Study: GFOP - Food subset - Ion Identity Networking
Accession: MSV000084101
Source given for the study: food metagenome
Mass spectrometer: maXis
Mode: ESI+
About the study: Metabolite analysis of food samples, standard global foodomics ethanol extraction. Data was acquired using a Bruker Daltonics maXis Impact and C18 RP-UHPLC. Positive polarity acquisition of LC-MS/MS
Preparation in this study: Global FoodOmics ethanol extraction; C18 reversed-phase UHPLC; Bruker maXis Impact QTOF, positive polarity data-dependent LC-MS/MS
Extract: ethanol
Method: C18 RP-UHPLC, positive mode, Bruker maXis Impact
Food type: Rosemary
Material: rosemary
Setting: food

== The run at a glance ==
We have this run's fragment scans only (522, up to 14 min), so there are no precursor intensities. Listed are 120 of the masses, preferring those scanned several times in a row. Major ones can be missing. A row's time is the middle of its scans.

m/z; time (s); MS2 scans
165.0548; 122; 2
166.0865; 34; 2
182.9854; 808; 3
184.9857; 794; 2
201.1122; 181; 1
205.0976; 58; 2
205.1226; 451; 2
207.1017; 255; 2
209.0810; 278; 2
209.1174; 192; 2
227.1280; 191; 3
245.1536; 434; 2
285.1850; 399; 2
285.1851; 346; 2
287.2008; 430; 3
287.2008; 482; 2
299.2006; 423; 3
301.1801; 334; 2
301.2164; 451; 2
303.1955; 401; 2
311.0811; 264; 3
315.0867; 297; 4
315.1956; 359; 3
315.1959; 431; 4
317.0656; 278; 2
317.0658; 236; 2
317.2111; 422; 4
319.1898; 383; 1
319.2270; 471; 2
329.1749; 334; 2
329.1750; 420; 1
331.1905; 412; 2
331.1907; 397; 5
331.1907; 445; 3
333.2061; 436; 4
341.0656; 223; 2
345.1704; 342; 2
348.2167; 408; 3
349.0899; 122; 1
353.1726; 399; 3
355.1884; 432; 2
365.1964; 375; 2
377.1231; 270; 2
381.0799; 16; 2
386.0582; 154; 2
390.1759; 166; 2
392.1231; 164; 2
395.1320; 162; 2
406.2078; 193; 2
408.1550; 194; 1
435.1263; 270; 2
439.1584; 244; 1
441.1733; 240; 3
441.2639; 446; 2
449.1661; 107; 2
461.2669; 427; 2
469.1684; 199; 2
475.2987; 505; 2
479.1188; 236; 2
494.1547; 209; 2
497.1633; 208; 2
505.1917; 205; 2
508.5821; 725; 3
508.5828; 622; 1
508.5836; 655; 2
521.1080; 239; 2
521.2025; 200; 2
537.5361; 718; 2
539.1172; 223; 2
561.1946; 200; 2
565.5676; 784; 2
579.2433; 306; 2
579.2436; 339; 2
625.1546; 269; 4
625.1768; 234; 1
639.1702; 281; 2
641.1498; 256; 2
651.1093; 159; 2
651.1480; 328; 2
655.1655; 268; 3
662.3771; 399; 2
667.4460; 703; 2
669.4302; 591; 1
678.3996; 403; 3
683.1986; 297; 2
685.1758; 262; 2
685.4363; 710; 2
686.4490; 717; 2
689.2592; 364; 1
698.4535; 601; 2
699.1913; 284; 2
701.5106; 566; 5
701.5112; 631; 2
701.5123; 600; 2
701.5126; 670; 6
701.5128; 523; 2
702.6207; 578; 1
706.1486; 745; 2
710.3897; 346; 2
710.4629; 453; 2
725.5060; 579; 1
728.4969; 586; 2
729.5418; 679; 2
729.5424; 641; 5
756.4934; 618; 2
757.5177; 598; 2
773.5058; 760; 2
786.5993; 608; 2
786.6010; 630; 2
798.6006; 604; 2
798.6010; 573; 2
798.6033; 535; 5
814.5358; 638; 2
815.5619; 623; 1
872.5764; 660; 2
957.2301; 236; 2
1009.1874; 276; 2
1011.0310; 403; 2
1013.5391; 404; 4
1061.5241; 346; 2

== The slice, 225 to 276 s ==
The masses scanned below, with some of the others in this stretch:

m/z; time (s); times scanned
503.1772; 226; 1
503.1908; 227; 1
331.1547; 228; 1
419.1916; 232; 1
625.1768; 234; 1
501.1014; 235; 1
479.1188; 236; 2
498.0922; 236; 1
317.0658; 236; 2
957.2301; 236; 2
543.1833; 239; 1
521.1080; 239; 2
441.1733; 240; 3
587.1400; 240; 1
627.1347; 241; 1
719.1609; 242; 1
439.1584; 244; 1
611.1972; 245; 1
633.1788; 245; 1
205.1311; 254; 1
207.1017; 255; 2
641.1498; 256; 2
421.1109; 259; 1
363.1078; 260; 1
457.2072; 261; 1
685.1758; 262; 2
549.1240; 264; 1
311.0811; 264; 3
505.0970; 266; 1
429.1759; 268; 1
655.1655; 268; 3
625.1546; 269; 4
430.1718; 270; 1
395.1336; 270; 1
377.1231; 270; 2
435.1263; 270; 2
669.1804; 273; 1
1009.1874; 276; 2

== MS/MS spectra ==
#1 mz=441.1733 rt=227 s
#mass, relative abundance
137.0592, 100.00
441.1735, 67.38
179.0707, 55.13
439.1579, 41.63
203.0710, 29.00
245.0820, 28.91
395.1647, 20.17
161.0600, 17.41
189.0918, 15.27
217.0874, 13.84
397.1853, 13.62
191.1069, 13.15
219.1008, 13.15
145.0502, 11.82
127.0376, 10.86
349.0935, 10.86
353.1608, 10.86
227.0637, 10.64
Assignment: Ion C19H30NaO10+, likely [M+Na]+ of C19H30O10; structure open. A better scan would help confirm this. Confidence 0.92.
Peak assignments: 137.0592: C8H9O2+; 145.0502: C6H9O4+; 161.0600: C10H9O2+; 179.0707: C10H11O3+; 189.0918: C12H13O2+; 191.1069: C12H15O2+; 203.0710: C12H11O3+; 219.1008: C13H15O3+; 353.1608: C18H25O7+; 441.1735: C19H30NaO10+ (precursor)
Possible structures for C19H30O10 [M+Na]+ (probability): CC(C)C1=CC(OC2OC(COC(=O)CC(=O)O)C(O)C(O)C2O)C(C)(O)CC1: 15%; C=CC(C)(O)CCC=C(C)COC1OC(COC(=O)CC(=O)O)C(O)C(O)C1O (in silico): 4%; something else: 81%

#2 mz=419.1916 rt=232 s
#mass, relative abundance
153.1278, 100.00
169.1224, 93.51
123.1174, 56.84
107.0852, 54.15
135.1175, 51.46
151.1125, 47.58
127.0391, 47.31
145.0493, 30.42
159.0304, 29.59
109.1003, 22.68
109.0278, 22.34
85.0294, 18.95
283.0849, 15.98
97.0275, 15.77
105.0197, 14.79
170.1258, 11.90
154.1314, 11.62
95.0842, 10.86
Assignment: Composition C19H31O10+; not identified further. Confidence 0.98.
Peak assignments: 85.0294: C4H5O2+; 97.0275: C5H5O2+; 107.0852: C8H11+; 109.0278: C6H5O2+; 109.1003: C8H13+; 123.1174: C9H15+; 127.0391: C6H7O3+; 135.1175: C10H15+; 145.0493: C6H9O4+; 151.1125: C10H15O+; 153.1278: C10H17O+; 169.1224: C10H17O2+
Possible structures for C19H30O10 [M+H]+ (probability): CC(C)C1=CC(OC2OC(COC(=O)CC(=O)O)C(O)C(O)C2O)C(C)(O)CC1: 6%; CC(C)C1=C(OC2OC(COC(=O)CC(=O)O)C(O)C(O)C2O)CC(C)(O)CC1: 5%; something else: 89%

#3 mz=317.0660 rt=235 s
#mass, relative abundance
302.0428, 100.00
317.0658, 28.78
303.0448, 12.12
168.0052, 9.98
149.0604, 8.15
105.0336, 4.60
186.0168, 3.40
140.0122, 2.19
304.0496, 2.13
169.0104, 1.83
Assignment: Composition C16H13O7+; not identified further. Confidence 1.00. Class: Flavonoids. May be an in-source fragment.
Peak assignments: 105.0336: C7H5O+; 149.0604: C9H9O2+; 302.0428: C15H10O7+•; 317.0658: C16H13O7+ (precursor)

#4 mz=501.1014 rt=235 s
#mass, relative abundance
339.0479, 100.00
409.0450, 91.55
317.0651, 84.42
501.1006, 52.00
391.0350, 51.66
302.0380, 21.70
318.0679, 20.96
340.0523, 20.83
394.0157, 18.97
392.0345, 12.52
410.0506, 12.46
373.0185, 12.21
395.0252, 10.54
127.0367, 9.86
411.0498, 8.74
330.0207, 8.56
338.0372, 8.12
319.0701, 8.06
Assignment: Ion C22H22NaO12+, likely [M+Na]+ of C22H22O12; structure open. Confidence 0.96.
Peak assignments: 127.0367: C4H8NaO3+; 317.0651: C16H13O7+; 339.0479: C16H12NaO7+; 373.0185: C17H9O10+; 392.0345: C15H13NaO11+•; 395.0252: C16H11O12+; 501.1006: C22H22NaO12+ (precursor)

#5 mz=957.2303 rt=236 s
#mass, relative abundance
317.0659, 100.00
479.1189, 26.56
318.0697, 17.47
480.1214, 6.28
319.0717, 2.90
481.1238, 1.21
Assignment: Appears at about the same time as scan 4, and together they fit one molecule, C22H22O12, as [M+Na]+ there and [2M+H]+ here. The ion is then C44H45O24+.
Peak assignments: 317.0659: C16H13O7+; 479.1189: C22H23O12+
Possible structures for C22H22O12 [2M+H]+ (probability): Isorhamnetin-3-O-glucoside, COc1cc(-c2oc3cc(O)cc(O)c3c(=O)c2OC2OC(CO)C(O)C(O)C2O)ccc1O: 9%; Rhamnetin 3-galactoside, COc1cc(O)c2c(=O)c(OC3OC(CO)C(O)C(O)C3O)c(-c3ccc(O)c(O)c3)oc2c1: 5%; something else: 86%

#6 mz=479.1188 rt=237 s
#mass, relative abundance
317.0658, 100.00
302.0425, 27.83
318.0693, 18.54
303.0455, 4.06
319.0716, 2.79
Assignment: Elutes with scan 4, and together they fit one molecule, C22H22O12, as [M+Na]+ there and [M+H]+ here. That would make the ion C22H23O12+.
Peak assignments: 302.0425: C15H10O7+•; 317.0658: C16H13O7+

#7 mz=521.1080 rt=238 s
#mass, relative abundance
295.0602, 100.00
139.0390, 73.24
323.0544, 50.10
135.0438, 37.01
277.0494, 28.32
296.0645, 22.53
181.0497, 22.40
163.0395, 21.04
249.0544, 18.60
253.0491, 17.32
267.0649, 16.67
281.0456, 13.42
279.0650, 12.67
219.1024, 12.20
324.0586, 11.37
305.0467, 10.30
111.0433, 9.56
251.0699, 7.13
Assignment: Ion C27H21O11+, likely [M+H]+ of C27H20O11; structure open. Confidence 0.97.
Peak assignments: 111.0433: C6H7O2+; 135.0438: C8H7O2+; 139.0390: C7H7O3+; 163.0395: C9H7O3+; 181.0497: C9H9O4+; 249.0544: C16H9O3+; 251.0699: C16H11O3+; 253.0491: C15H9O4+; 267.0649: C16H11O4+; 277.0494: C17H9O4+; 279.0650: C17H11O4+; 281.0456: C16H9O5+; 295.0602: C17H11O5+; 323.0544: C18H11O6+
Possible structures for C27H22O12 [M+H-H2O]+ (probability): Lithospermic acid, O=C(C=Cc1ccc(O)c2c1C(C(=O)O)C(c1ccc(O)c(O)c1)O2)OC(Cc1ccc(O)c(O)c1)C(=O)O: 9%; O=C(O)C=Cc1ccc(O)c2c1C(C(=O)OC(Cc1ccc(O)c(O)c1)C(=O)O)C(c1ccc(O)c(O)c1)O2: 8%; something else: 83%

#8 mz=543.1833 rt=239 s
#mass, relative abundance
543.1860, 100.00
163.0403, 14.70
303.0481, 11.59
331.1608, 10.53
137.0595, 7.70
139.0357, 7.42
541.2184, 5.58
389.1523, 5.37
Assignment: Best ion formula, uncertain: C26H32NaO11+.

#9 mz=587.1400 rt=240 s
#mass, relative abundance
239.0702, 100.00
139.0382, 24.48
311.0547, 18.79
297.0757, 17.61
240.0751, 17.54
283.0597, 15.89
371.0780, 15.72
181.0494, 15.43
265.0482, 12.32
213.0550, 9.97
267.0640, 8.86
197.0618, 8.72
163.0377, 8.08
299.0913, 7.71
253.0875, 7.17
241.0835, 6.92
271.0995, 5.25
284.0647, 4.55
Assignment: Best ion formula, uncertain: C28H27O14+. Confidence 0.54.
Peak assignments: 139.0382: C7H7O3+; 181.0494: C9H9O4+; 213.0550: C13H9O3+; 239.0702: C15H11O3+; 283.0597: C16H11O5+; 297.0757: C17H13O5+; 299.0913: C17H15O5+; 311.0547: C17H11O6+

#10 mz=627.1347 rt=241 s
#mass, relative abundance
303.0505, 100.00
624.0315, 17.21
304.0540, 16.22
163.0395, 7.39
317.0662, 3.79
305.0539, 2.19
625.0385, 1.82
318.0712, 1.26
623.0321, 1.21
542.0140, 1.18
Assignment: Composition C30H27O15+; not identified further. Confidence 0.98.
Peak assignments: 163.0395: C9H7O3+; 303.0505: C15H11O7+

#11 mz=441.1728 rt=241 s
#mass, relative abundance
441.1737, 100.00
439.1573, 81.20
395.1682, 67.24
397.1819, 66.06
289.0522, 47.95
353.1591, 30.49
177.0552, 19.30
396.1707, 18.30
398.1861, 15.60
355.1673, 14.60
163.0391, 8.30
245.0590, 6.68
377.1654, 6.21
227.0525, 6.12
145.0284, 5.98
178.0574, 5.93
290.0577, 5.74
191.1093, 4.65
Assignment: Ion C19H30NaO10+, likely [M+Na]+ of C19H30O10; structure open. Confidence 0.96.
Peak assignments: 145.0284: C9H5O2+; 163.0391: C9H7O3+; 177.0552: C10H9O3+; 227.0525: C8H12NaO6+; 289.0522: C9H14NaO9+; 353.1591: C18H25O7+; 395.1682: C18H28NaO8+; 397.1819: C18H30NaO8+; 441.1737: C19H30NaO10+ (precursor)

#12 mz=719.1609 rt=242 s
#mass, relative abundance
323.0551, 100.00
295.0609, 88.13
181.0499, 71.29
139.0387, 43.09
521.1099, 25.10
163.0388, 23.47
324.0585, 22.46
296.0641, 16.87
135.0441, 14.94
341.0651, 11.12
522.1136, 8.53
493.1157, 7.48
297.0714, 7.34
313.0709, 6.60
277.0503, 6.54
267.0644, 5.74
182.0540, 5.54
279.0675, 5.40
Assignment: Neutral formula C36H30O16 ([M+H]+); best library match Salvianolic acid B, SMILES O=C(C=Cc1ccc(O)c2c1C(C(=O)OC(Cc1ccc(O)c(O)c1)C(=O)O)C(c1ccc(O)c(O)c1)O2)OC(Cc1ccc(O)c(O)c1)C(=O)O.
Peak assignments: 135.0441: C8H7O2+; 139.0387: C7H7O3+; 163.0388: C9H7O3+ caffeoyl acylium; 181.0499: C9H9O4+; 267.0644: C16H11O4+; 277.0503: C17H9O4+; 295.0609: C17H11O5+; 313.0709: C17H13O6+; 323.0551: C18H11O6+; 341.0651: C18H13O7+; 521.1099: C27H21O11+

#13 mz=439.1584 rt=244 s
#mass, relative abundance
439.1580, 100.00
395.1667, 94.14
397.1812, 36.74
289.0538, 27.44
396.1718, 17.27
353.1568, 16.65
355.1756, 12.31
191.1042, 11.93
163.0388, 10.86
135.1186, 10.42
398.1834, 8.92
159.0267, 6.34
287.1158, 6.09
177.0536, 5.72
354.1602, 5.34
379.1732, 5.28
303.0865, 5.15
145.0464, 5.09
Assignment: Ion C19H28NaO10+, likely [M+Na]+ of C19H28O10; structure open. Confidence 0.93.
Peak assignments: 145.0464: C4H10NaO4+; 159.0267: C4H8NaO5+; 163.0388: C9H7O3+; 191.1042: C10H16NaO2+; 289.0538: C9H14NaO9+; 303.0865: C16H15O6+; 353.1568: C16H26NaO7+; 355.1756: C18H27O7+; 395.1667: C18H28NaO8+; 439.1580: C19H28NaO10+ (precursor)

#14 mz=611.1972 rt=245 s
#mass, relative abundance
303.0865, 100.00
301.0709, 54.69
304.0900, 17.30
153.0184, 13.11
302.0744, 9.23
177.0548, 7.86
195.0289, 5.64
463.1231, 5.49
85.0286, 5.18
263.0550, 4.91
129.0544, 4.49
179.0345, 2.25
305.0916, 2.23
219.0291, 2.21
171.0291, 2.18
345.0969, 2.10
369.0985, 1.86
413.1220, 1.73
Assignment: Tentatively Hesperidin, COc1ccc(C2CC(=O)c3c(O)cc(OC4OC(COC5OC(C)C(O)C(O)C5O)C(O)C(O)C4O)cc3O2)cc1O or a related isomer (C28H34O15, [M+H]+). Confidence 0.52.
Peak assignments: 85.0286: C4H5O2+; 129.0544: C6H9O3+; 153.0184: C7H5O4+; 177.0548: C10H9O3+; 195.0289: C9H7O5+; 263.0550: C13H11O6+; 301.0709: C16H13O6+; 303.0865: C16H15O6+; 463.1231: C22H23O11+

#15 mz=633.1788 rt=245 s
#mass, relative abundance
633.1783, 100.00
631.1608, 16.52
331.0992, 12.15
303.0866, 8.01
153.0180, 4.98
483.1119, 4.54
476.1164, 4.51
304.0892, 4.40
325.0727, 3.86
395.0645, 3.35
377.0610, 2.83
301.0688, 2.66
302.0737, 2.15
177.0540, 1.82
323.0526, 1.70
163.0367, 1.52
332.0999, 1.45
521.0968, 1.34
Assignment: Elutes with scan 14, and together they fit one molecule, C28H34O15, as [M+H]+ there and [M+Na]+ here. That would make the ion C28H34NaO15+.
Peak assignments: 153.0180: C7H5O4+; 163.0367: C7H8NaO3+; 177.0540: C10H9O3+; 301.0688: C14H14NaO6+; 303.0866: C16H15O6+; 304.0892: C23H12O+•; 323.0526: C16H12NaO6+; 331.0992: C12H20NaO9+; 476.1164: C19H24O14+•; 633.1783: C28H34NaO15+ (precursor)

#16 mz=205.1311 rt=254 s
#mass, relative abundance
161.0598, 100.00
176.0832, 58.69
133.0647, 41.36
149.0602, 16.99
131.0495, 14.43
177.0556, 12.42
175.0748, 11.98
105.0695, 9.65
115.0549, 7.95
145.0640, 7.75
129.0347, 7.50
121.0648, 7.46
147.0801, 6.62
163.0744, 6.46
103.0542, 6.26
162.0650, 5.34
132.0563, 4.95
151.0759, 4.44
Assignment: No annotation.

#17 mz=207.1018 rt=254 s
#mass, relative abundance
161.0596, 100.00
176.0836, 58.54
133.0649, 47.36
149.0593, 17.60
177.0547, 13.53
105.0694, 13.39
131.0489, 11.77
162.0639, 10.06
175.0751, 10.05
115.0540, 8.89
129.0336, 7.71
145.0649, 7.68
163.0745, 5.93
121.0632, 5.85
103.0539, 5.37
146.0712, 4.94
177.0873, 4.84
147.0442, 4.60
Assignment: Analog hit: 3,4,5-Trimethoxycinnamic acid | COc1cc(C=CC(=O)O)cc(OC)c1OC | [M+H-H2O]+ | delta -13.9793 | +H2 -O. Ion formula C12H15O3+. Treat the relationship as a lead only.
Peak assignments: 103.0539: C8H7+; 105.0694: C8H9+; 115.0540: C9H7+; 129.0336: C9H5O+; 131.0489: C9H7O+; 133.0649: C9H9O+; 145.0649: C10H9O+; 147.0442: C9H7O2+; 149.0593: C9H9O2+; 161.0596: C10H9O2+; 163.0745: C10H11O2+; 175.0751: C11H11O2+; 176.0836: C11H12O2+•; 177.0547: C10H9O3+

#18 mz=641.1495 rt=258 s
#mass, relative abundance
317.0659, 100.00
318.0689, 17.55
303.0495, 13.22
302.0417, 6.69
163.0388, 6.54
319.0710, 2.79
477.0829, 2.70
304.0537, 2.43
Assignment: Ion C31H29O15+, likely [M]+ of C31H29O15; structure open. Confidence 0.85.
Peak assignments: 163.0388: C9H7O3+; 303.0495: C15H11O7+; 317.0659: C16H13O7+
Possible structures for C31H29O15 [M]+ (probability): COc1cc(-c2[o+]c3cc(O)cc(O)c3cc2OC2OC(COC(=O)C=Cc3ccc(O)c(O)c3)C(O)C(O)C2O)cc(O)c1O: 46%; something else: 54%

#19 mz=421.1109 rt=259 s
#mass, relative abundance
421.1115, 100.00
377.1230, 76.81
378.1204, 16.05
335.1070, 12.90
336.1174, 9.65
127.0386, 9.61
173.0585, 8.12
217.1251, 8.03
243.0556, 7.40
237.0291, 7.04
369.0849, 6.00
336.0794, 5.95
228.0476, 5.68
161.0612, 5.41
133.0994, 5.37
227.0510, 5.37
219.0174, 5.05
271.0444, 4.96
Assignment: Composition C18H22NaO10+; not identified further. A better scan would help confirm this.

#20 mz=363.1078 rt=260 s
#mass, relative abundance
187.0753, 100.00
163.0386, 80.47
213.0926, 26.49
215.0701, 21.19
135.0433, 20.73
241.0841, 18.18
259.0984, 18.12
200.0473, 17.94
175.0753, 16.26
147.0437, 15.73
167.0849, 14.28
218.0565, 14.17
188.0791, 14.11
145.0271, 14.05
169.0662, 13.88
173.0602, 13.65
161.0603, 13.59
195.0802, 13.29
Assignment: Ion C18H19O8+, likely [M+H]+ of C18H18O8; structure open. Confidence 0.91.
Peak assignments: 135.0433: C8H7O2+; 147.0437: C9H7O2+; 161.0603: C10H9O2+; 163.0386: C9H7O3+; 167.0849: C13H11+; 173.0602: C11H9O2+; 175.0753: C11H11O2+; 187.0753: C12H11O2+; 195.0802: C14H11O+; 200.0473: C12H8O3+•; 215.0701: C13H11O3+; 218.0565: C12H10O4+•

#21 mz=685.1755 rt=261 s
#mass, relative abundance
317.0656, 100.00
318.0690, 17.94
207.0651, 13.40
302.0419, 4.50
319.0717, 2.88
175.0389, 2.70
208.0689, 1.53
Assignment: Composition C33H33O16+; not identified further. Confidence 0.98.
Peak assignments: 207.0651: C11H11O4+; 317.0656: C16H13O7+

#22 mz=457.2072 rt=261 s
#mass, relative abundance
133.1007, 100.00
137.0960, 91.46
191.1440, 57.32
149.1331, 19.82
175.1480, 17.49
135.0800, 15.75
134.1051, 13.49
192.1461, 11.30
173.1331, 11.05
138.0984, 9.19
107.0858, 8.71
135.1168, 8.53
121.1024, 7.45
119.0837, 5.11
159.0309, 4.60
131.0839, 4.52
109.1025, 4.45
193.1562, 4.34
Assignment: Composition C22H33O10+; not identified further. Confidence 0.98.
Peak assignments: 107.0858: C8H11+; 133.1007: C10H13+; 135.0800: C9H11O+; 135.1168: C10H15+; 137.0960: C9H13O+; 149.1331: C11H17+; 173.1331: C13H17+; 175.1480: C13H19+; 191.1440: C13H19O+

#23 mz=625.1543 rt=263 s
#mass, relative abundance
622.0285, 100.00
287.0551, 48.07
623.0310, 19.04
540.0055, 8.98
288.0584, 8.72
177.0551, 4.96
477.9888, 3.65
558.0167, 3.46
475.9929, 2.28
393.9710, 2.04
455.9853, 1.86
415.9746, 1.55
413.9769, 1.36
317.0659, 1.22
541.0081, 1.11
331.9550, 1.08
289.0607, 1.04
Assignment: Composition C31H29O14+; not identified further. A better scan would help confirm this. Much of the strong signal is not assigned to this ion.

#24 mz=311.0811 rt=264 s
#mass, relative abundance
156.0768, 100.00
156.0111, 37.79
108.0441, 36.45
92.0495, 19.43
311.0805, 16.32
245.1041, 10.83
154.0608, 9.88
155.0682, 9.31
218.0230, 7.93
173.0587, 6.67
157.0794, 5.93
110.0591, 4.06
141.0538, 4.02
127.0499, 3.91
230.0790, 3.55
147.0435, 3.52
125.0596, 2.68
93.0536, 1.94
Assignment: Likely Sulfadimethoxine, COc1cc(NS(=O)(=O)c2ccc(N)cc2)nc(OC)n1 (C12H14N4O4S, [M+H]+). Confidence 0.79.
Peak assignments: 92.0495: C6H6N+; 108.0441: C6H6NO+; 110.0591: C6H8NO+; 141.0538: C7H9O3+; 154.0608: C6H8N3O2+; 156.0111: C6H6NO2S+; 156.0768: C6H10N3O2+; 218.0230: C6H8N3O4S+; 245.1041: C12H13N4O2+; 311.0805: C12H15N4O4S+ (precursor)
Possible structures for C12H14N4O4S [M+H]+ (probability): Sulfadimethoxine, COc1cc(NS(=O)(=O)c2ccc(N)cc2)nc(OC)n1: 79%; sulphamoprine, COc1cc(OC)nc(NS(=O)(=O)c2ccc(N)cc2)n1: 9%; Sulfadoxine, COc1ncnc(NS(=O)(=O)c2ccc(N)cc2)c1OC: 5%; something else: 7%

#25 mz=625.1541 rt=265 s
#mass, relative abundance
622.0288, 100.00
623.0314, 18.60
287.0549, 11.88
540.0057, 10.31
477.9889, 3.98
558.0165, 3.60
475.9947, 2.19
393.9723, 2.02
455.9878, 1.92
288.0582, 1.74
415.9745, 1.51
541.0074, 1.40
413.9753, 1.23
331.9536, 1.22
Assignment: Best ion formula, uncertain: C31H29O14+. A better scan would help confirm this. Much of the strong signal is not assigned to this ion.

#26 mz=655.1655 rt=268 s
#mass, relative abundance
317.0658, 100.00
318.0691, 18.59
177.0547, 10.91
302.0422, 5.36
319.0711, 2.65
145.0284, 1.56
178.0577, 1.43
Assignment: Composition C32H31O15+; not identified further. Confidence 1.00.
Peak assignments: 177.0547: C10H9O3+; 317.0658: C16H13O7+

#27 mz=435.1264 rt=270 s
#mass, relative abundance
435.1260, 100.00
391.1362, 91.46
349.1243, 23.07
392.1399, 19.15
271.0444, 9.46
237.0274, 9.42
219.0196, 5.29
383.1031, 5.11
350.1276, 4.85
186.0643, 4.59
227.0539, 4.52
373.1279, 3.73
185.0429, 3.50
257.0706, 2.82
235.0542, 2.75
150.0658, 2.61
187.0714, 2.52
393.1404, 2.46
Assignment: Ion C19H24NaO10+, likely [M+Na]+ of C19H24O10; structure open. Confidence 0.98.
Peak assignments: 271.0444: C11H11O8+; 349.1243: C16H22NaO7+; 391.1362: C18H24NaO8+; 435.1260: C19H24NaO10+ (precursor)
Possible structures for C19H24O10 [M+Na]+ (probability): C=CCc1ccc(OC2OC(COC(=O)CC(=O)O)C(O)C(O)C2O)c(OC)c1: 34%; something else: 66%

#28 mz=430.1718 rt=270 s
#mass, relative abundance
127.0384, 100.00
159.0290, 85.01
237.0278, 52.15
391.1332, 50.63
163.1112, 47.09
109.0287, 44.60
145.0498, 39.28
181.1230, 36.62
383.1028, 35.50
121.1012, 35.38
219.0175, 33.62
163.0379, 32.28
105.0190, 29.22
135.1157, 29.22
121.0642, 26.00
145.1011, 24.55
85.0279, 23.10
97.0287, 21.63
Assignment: Appears at about the same time as scan 27, and the two masses fit one molecule, C19H24O10, as [M+Na]+ there and [M+NH4]+ here. That would make the ion C19H28NO10+.
Peak assignments: 85.0279: C4H5O2+; 97.0287: C5H5O2+; 105.0190: C3H5O4+; 109.0287: C6H5O2+; 121.0642: C8H9O+; 121.1012: C9H13+; 127.0384: C6H7O3+; 145.0498: C6H9O4+; 145.1011: C11H13+; 159.0290: C6H7O5+; 163.1112: C11H15O+; 181.1230: C11H17O2+

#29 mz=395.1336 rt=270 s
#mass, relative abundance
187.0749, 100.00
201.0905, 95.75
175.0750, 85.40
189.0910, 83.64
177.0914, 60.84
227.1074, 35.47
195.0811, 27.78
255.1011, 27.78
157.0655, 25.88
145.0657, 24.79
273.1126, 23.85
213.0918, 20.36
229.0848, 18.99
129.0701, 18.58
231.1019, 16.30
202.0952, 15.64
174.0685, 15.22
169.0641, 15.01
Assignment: Ion C19H23O9+, likely [M+H]+ of C19H22O9; structure open. Confidence 0.92.
Peak assignments: 129.0701: C10H9+; 145.0657: C10H9O+; 157.0655: C11H9O+; 169.0641: C12H9O+; 174.0685: C11H10O2+•; 175.0750: C11H11O2+; 177.0914: C11H13O2+; 187.0749: C12H11O2+; 189.0910: C12H13O2+; 195.0811: C14H11O+; 201.0905: C13H13O2+; 213.0918: C14H13O2+; 227.1074: C15H15O2+; 231.1019: C14H15O3+; 255.1011: C16H15O3+; 273.1126: C16H17O4+

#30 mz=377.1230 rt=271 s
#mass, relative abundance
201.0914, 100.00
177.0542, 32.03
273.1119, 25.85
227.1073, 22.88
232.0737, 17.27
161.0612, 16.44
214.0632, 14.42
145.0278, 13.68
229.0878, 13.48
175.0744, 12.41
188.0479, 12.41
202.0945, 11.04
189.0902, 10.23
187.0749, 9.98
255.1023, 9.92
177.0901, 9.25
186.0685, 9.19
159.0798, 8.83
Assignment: Ion C19H21O8+, likely [M+H]+ of C19H20O8; structure open. Confidence 0.77.
Peak assignments: 145.0278: C9H5O2+; 159.0798: C11H11O+; 175.0744: C11H11O2+; 177.0542: C10H9O3+; 177.0901: C11H13O2+; 187.0749: C12H11O2+; 189.0902: C12H13O2+; 201.0914: C13H13O2+; 214.0632: C13H10O3+•; 227.1073: C15H15O2+; 232.0737: C13H12O4+•; 255.1023: C16H15O3+; 273.1119: C16H17O4+

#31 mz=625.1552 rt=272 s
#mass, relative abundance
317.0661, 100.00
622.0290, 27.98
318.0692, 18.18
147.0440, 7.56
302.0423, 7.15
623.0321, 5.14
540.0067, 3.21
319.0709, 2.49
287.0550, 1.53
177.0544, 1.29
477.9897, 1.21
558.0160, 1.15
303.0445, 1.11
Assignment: Tentatively Petunidin 3-(6''-p-coumarylglucoside), COc1cc(-c2[o+]c3cc(O)cc(O)c3cc2OC2OC(COC(=O)C=Cc3ccc(O)cc3)C(O)C(O)C2O)cc(O)c1O or a related isomer (C31H29O14, [M]+). Confidence 0.50. Class: Flavonoids.
Peak assignments: 147.0440: C9H7O2+; 317.0661: C16H13O7+
Possible structures for C31H29O14 [M]+ (probability): Petunidin 3-(6''-p-coumarylglucoside), COc1cc(-c2[o+]c3cc(O)cc(O)c3cc2OC2OC(COC(=O)C=Cc3ccc(O)cc3)C(O)C(O)C2O)cc(O)c1O: 30%; something else: 70%

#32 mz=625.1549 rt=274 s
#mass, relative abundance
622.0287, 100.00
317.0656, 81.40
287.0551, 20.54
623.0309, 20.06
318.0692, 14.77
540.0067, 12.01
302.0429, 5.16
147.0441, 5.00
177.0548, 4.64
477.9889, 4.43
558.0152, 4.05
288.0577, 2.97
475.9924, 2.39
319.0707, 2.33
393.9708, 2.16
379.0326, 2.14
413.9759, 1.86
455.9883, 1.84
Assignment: Composition C31H29O14+; not identified further. Much of the strong signal is not assigned to this ion.

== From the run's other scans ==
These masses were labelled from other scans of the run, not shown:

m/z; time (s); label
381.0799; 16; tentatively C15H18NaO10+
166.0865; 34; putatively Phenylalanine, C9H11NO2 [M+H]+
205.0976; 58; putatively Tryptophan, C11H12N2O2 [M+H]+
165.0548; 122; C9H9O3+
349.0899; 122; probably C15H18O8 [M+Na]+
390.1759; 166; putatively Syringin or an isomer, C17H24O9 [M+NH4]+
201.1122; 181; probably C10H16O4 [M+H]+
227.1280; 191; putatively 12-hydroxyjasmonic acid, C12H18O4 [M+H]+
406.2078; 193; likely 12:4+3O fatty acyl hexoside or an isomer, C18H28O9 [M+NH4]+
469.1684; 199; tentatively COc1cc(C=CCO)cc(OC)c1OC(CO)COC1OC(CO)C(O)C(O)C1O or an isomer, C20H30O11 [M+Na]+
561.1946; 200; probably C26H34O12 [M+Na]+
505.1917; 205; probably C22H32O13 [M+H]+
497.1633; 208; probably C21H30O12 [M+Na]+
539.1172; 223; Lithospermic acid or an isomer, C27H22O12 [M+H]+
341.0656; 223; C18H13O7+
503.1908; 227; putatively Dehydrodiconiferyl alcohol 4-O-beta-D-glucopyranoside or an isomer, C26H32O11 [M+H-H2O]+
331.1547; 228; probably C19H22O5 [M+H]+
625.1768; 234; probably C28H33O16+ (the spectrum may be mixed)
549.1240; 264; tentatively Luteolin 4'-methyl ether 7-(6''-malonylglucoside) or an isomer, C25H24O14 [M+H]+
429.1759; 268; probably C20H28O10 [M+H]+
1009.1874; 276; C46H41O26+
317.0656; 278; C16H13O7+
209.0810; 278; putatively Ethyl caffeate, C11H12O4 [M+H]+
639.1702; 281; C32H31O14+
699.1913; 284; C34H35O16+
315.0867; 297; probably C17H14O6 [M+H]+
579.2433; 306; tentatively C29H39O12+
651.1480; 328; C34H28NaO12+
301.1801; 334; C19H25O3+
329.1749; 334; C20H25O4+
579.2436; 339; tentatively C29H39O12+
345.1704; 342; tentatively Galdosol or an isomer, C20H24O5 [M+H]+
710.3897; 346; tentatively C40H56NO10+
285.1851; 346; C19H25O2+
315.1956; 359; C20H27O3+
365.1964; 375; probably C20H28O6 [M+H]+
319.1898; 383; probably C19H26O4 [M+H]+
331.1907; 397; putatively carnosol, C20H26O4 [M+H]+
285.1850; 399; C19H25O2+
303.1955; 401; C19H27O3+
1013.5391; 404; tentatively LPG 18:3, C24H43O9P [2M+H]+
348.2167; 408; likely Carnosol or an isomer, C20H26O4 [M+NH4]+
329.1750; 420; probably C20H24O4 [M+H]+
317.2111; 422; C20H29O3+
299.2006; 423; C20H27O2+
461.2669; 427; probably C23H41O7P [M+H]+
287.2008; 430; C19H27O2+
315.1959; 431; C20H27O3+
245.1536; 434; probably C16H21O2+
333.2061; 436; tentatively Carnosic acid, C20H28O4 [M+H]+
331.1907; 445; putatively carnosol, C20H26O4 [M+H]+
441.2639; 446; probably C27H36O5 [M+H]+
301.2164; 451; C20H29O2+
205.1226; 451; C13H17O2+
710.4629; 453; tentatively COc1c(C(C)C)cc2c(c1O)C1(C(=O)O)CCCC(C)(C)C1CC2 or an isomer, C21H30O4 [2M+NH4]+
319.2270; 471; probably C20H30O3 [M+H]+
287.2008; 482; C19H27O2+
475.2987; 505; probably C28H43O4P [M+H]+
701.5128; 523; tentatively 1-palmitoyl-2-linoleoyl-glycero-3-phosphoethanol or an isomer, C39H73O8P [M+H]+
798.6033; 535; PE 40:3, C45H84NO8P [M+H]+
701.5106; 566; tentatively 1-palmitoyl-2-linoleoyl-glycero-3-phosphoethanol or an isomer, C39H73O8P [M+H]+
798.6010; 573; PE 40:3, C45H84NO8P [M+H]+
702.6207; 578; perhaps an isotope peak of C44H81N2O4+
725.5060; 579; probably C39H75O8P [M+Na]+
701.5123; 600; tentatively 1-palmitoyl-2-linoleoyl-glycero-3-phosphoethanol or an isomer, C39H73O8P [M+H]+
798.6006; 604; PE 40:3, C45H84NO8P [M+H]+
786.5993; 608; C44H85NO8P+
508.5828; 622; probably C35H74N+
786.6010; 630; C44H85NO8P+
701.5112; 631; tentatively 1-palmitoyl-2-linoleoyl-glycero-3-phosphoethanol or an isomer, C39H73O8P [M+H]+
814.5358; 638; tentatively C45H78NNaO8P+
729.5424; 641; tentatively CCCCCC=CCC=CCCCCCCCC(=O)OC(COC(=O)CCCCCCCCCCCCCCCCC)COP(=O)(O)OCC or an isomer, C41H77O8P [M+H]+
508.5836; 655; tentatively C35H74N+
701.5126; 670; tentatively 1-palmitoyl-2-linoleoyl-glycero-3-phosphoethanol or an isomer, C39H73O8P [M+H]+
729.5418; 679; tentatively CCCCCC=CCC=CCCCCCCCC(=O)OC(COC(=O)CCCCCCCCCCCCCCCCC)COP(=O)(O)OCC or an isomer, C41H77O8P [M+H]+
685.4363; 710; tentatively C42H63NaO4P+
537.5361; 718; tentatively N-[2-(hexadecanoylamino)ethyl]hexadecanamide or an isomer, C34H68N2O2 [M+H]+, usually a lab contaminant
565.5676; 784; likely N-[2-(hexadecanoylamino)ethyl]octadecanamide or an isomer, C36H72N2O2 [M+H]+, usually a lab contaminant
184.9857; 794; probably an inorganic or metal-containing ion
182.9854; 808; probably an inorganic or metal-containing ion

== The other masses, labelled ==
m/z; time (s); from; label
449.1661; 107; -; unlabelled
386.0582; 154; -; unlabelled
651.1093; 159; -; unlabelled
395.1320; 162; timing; probably [M+Na]+ of the molecule that gives 390.1759 (putatively Syringin or an isomer)
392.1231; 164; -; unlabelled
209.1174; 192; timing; probably [M+H-H2O]+ of the molecule that gives 227.1280 (putatively 12-hydroxyjasmonic acid)
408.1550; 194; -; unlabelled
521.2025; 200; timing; probably [M+H-H2O]+ of the molecule that gives 561.1946 (C26H34O12)
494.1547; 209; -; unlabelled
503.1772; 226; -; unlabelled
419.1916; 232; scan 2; C19H31O10+
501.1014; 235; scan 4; probably C22H22O12 [M+Na]+
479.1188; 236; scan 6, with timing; probably [M+H]+ of the molecule that gives 501.1014 (C22H22O12)
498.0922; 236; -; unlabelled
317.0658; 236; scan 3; C16H13O7+
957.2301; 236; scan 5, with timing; probably [2M+H]+ of the molecule that gives 501.1014 (C22H22O12)
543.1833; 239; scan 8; tentatively C26H32NaO11+
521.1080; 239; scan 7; probably C27H20O11 [M+H]+
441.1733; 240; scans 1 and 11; probably C19H30O10 [M+Na]+
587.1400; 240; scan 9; tentatively C28H27O14+
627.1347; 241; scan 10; C30H27O15+
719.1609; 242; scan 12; putatively Salvianolic acid B, C36H30O16 [M+H]+
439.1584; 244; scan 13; probably C19H28O10 [M+Na]+
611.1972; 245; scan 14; tentatively Hesperidin or an isomer, C28H34O15 [M+H]+
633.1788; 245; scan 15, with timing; probably [M+Na]+ of the molecule that gives 611.1972 (tentatively Hesperidin or an isomer)
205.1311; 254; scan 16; unlabelled
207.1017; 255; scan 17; C12H15O3+
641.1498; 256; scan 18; probably C31H29O15 [M]+
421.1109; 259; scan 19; probably C18H22NaO10+
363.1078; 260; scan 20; probably C18H18O8 [M+H]+
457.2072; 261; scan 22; C22H33O10+
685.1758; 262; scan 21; C33H33O16+
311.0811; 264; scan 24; likely Sulfadimethoxine, C12H14N4O4S [M+H]+, often an added standard
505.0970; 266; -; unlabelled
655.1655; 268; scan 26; C32H31O15+
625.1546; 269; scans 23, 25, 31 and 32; tentatively Petunidin 3-(6''-p-coumarylglucoside) or an isomer, C31H29O14 [M]+
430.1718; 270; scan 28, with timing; probably [M+NH4]+ of the molecule that gives 435.1263 (C19H24O10)
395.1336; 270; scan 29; probably C19H22O9 [M+H]+
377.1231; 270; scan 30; probably C19H20O8 [M+H]+
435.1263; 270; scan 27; probably C19H24O10 [M+Na]+
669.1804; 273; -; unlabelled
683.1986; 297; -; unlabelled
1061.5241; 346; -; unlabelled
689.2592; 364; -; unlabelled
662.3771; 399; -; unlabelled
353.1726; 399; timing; probably [M+Na]+ of the molecule that gives 331.1907 (putatively carnosol)
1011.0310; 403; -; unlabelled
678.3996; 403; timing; probably [2M+NH4]+ of the molecule that gives 348.2167 (likely Carnosol or an isomer)
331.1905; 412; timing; probably [M+H]+ of the molecule that gives 348.2167 (likely Carnosol or an isomer)
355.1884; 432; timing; probably [M+Na]+ of the molecule that gives 333.2061 (tentatively Carnosic acid)
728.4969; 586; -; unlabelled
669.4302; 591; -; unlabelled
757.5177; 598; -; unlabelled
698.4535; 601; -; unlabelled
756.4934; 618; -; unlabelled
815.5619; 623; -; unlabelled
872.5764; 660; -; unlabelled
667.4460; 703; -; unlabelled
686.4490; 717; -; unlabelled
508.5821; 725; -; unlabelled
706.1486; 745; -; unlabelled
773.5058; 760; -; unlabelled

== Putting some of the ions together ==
- At 166 s, 2 masses probably come from one molecule, putatively Syringin or an isomer (C17H24O9): 390.1759 [M+NH4]+ and 395.1320 [M+Na]+.
- At 191 s, 2 masses probably come from one molecule, putatively 12-hydroxyjasmonic acid (C12H18O4): 227.1280 [M+H]+ and 209.1174 [M+H-H2O]+.
- At 200 s, 2 masses probably come from one molecule, C26H34O12: 561.1946 [M+Na]+ and 521.2025 [M+H-H2O]+.
- At 235 s, 3 masses probably come from one molecule, C22H22O12: 501.1014 [M+Na]+, 479.1188 [M+H]+ and 957.2301 [2M+H]+.
- At 245 s, 2 masses probably come from one molecule, tentatively Hesperidin or an isomer (C28H34O15): 611.1972 [M+H]+ and 633.1788 [M+Na]+.
- At 270 s, 2 masses probably come from one molecule, C19H24O10: 435.1263 [M+Na]+ and 430.1718 [M+NH4]+.
- At 397 s, 2 masses probably come from one molecule, putatively carnosol (C20H26O4): 331.1907 [M+H]+ and 353.1726 [M+Na]+.
- At 408 s, 3 masses probably come from one molecule, likely Carnosol or an isomer (C20H26O4): 348.2167 [M+NH4]+, 331.1905 [M+H]+ and 678.3996 [2M+NH4]+.
- At 436 s, 2 masses probably come from one molecule, tentatively Carnosic acid (C20H28O4): 333.2061 [M+H]+ and 355.1884 [M+Na]+.